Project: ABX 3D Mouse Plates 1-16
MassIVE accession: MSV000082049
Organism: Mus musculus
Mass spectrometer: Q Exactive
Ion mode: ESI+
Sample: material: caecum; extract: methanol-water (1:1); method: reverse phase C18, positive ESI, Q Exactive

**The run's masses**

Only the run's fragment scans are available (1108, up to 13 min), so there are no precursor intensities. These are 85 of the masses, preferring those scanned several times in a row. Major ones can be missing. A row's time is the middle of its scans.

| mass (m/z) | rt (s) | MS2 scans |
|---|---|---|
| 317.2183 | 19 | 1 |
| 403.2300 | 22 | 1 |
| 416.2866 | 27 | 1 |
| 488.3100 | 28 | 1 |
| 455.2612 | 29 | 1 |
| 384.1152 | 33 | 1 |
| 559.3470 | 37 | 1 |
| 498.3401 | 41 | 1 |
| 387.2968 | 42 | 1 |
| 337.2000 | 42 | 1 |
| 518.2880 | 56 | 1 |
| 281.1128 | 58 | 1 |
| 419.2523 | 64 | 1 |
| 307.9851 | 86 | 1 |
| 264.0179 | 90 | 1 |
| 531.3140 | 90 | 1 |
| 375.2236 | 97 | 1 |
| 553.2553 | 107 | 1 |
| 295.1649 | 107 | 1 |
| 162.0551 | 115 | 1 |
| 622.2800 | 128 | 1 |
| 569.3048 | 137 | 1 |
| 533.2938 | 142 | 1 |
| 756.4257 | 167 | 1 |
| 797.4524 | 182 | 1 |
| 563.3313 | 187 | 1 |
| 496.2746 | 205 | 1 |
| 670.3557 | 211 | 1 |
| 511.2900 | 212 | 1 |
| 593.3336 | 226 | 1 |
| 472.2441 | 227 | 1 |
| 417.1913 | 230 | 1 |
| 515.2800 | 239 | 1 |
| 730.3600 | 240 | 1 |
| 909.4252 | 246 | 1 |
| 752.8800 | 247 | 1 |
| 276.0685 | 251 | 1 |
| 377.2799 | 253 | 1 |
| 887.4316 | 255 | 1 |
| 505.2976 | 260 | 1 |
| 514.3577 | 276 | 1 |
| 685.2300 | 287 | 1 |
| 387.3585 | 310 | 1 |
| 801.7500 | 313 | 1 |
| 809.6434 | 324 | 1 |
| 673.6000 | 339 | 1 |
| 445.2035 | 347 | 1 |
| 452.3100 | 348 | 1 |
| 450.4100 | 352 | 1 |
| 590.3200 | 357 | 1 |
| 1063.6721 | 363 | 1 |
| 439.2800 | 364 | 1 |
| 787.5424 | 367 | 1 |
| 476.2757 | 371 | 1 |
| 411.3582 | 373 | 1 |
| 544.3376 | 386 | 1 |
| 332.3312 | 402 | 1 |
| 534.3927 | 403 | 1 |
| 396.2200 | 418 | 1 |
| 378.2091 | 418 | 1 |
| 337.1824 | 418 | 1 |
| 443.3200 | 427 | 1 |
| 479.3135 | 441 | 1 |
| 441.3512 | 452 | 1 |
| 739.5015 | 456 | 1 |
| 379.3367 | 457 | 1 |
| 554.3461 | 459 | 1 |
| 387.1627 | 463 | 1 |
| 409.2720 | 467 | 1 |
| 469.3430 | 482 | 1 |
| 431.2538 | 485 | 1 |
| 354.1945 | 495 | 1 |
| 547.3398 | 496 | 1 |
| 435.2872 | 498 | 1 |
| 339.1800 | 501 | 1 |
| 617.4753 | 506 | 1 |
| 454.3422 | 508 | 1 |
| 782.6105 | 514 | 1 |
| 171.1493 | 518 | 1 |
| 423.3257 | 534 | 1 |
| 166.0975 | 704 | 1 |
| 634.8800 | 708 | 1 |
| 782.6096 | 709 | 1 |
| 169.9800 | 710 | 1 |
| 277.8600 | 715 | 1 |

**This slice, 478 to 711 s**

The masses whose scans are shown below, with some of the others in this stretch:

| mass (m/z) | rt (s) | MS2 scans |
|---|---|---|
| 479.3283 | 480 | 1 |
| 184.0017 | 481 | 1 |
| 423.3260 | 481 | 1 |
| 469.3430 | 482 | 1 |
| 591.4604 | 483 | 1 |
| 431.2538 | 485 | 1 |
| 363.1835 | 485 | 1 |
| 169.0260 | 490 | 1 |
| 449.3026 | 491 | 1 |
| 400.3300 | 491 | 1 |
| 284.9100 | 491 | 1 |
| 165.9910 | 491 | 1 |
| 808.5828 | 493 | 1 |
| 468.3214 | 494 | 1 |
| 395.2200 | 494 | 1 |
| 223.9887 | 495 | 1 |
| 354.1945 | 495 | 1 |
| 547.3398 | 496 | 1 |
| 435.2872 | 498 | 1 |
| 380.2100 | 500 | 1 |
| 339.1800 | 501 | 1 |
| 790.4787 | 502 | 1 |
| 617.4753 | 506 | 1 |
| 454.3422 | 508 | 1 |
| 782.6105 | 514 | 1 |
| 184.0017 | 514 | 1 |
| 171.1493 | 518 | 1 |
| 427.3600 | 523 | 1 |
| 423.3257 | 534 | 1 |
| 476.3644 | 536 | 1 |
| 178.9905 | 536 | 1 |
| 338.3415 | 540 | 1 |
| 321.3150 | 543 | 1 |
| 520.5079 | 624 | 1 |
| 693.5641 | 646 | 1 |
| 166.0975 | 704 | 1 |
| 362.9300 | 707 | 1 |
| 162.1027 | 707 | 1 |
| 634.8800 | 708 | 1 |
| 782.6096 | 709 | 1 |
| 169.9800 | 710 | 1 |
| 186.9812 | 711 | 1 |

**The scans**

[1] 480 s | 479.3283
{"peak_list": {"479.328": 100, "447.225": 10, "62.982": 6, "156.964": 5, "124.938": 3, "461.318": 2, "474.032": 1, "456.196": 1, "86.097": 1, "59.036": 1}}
Precursor loses H2O to 461.318. By mass alone: 86.097 C5H12N+.

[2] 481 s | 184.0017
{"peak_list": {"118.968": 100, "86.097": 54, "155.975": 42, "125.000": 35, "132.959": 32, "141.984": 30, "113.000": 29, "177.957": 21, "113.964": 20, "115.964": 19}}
Likely inorganic or metal-containing ion.

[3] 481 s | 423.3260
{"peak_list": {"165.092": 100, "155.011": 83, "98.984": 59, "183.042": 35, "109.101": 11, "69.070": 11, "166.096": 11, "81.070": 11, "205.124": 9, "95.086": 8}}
The ion is C29H43O2+. This scan alone may not settle the call. Much of the strong signal is not assigned to this ion.

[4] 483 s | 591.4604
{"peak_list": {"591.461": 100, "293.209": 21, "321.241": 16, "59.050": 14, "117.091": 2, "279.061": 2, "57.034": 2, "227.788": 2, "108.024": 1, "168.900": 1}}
Ion formula probably C34H64NaO6+. This scan alone may not settle the call.
Chance of each structure for C34H64O6 [M+Na]+:
4,7-di(nonanoyloxy)heptyl nonanoate, CCCCCCCCC(=O)OCCCC(CCCOC(=O)CCCCCCCC)OC(=O)CCCCCCCC (10%)
something else (90%)
Fragment ions:
m/z 57.034 C3H5O+
m/z 59.050 C3H7O+
m/z 117.091 C6H13O2+
m/z 293.209 C16H30NaO3+
m/z 321.241 C18H34NaO3+
m/z 591.461 precursor

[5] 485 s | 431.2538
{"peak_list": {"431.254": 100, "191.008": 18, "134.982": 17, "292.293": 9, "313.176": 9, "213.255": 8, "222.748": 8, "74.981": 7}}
Ion formula probably C20H41NaO6P+. This scan alone may not settle the call.

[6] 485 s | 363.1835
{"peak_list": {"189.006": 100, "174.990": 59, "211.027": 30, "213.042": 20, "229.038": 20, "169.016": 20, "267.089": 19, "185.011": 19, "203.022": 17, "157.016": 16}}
Likely metal adduct ion.

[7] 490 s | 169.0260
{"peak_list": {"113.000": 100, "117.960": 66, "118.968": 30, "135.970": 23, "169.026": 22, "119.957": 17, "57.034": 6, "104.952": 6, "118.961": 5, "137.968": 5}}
The ion is C4H10O5P+. This scan alone may not settle the call. Much of the strong signal is not assigned to this ion.

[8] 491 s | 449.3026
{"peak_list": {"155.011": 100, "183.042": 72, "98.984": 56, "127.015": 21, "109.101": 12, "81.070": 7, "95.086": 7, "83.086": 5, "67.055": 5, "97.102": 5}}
A weak lead: LPA O-20:2, C23H45O6P, [M+H]+. This scan alone may not settle the call.
Fragment ions:
m/z 67.055 C5H7+
m/z 81.070 C6H9+
m/z 83.086 C6H11+
m/z 95.086 C7H11+
m/z 97.102 C7H13+
m/z 98.984 H4O4P+
m/z 109.101 C8H13+
m/z 127.015 C2H8O4P+
m/z 155.011 C3H8O5P+
m/z 183.042 C5H12O5P+

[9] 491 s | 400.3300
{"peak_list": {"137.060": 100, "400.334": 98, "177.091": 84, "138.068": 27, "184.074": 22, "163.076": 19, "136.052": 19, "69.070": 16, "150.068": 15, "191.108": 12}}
By mass alone: 69.070 C5H9+.

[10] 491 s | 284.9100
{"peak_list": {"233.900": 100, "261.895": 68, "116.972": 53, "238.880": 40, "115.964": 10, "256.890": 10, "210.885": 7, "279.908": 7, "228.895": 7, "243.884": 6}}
Likely inorganic or metal-containing ion.

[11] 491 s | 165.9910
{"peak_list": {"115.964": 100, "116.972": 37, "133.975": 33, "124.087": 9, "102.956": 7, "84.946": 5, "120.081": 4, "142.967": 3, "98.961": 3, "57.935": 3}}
Likely inorganic or metal-containing ion.

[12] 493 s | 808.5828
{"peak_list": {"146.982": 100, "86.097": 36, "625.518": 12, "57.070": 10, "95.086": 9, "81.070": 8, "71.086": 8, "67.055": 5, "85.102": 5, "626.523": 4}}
Ion C44H84NNaO8P+, likely [M+Na]+ of C44H84NO8P; structure open. Class: Glycerophospholipids.
Fragment ions:
m/z 57.070 C4H9+
m/z 67.055 C5H7+
m/z 71.086 C5H11+
m/z 81.070 C6H9+
m/z 85.102 C6H13+
m/z 86.097 C5H12N+
m/z 95.086 C7H11+
m/z 146.982 C2H5NaO4P+

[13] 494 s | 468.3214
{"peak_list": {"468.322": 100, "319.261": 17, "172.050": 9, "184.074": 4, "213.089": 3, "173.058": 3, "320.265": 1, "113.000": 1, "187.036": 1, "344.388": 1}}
Candidate ion formulas, none certain: C24H48NNaO4P+, score 0.08.

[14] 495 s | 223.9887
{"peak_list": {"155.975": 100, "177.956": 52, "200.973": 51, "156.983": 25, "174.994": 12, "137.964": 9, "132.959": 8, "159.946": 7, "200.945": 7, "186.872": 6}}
Likely inorganic or metal-containing ion.

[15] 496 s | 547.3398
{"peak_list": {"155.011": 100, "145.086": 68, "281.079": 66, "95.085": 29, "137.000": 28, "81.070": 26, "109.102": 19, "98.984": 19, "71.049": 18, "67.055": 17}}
Ion C28H52O8P+, likely [M+H]+ of C28H51O8P; structure open. Class: Glycerophospholipids.
Fragment ions:
m/z 67.055 C5H7+
m/z 71.049 C4H7O+
m/z 81.070 C6H9+
m/z 95.085 C7H11+
m/z 98.984 H4O4P+
m/z 109.102 C8H13+
m/z 137.000 C3H6O4P+
m/z 145.086 C7H13O3+
m/z 155.011 C3H8O5P+
m/z 281.079 C10H18O7P+

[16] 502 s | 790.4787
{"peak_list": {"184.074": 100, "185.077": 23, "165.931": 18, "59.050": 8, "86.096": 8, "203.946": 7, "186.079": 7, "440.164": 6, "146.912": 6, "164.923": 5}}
By mass alone: 86.096 C5H12N+, 59.050 C3H7O+.

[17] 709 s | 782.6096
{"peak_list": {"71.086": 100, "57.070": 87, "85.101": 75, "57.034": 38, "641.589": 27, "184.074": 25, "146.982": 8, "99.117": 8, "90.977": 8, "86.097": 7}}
Precursor loses C2H8NO4P to 641.589. By mass alone: 99.117 C7H15+, 86.097 C5H12N+, 85.101 C6H13+, 71.086 C5H11+, 57.070 C4H9+, 57.034 C3H5O+.

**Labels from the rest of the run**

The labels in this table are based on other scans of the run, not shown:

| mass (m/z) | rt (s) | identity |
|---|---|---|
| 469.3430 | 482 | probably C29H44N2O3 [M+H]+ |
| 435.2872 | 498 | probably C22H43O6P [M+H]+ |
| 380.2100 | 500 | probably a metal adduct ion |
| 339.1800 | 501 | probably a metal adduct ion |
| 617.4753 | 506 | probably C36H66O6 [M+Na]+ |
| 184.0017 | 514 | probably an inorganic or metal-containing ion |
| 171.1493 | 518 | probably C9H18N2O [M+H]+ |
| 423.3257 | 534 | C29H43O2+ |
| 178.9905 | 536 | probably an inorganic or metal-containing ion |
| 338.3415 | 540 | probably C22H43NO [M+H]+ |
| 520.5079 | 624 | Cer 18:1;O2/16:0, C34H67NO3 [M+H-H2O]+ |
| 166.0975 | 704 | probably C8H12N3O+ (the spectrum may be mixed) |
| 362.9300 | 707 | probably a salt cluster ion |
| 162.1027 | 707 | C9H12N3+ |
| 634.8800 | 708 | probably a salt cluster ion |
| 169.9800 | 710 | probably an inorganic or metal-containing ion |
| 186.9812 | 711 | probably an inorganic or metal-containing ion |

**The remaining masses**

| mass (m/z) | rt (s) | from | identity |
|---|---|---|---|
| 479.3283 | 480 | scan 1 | unknown |
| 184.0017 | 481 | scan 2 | probably an inorganic or metal-containing ion |
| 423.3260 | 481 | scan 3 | probably C29H43O2+ (the spectrum may be mixed) |
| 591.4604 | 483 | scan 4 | tentatively C34H64NaO6+ |
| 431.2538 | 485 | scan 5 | tentatively C20H41NaO6P+ |
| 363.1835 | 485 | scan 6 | probably a metal adduct ion |
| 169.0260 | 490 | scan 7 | probably C4H10O5P+ (the spectrum may be mixed) |
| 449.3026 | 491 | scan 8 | tentatively LPA O-20:2, C23H45O6P [M+H]+ |
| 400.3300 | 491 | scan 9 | unknown |
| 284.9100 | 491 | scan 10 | probably an inorganic or metal-containing ion |
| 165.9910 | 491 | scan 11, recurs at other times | probably an inorganic or metal-containing ion (perhaps background, or a peak's tail) |
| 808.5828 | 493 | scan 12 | probably C44H84NO8P [M+Na]+ |
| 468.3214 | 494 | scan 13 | unknown |
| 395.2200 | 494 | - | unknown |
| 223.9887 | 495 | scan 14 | probably an inorganic or metal-containing ion |
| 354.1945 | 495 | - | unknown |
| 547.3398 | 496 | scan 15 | probably C28H51O8P [M+H]+ |
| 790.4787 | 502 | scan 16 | unknown |
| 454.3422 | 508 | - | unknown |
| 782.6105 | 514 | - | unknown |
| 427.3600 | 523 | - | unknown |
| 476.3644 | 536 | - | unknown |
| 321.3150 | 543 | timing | probably [M+H-NH3]+ of the molecule that gives 338.3415 (C22H43NO) |
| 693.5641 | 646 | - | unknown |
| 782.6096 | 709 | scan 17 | unknown |

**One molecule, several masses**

- At 540 s, 2 masses probably come from one molecule, C22H43NO: 338.3415 [M+H]+ and 321.3150 [M+H-NH3]+.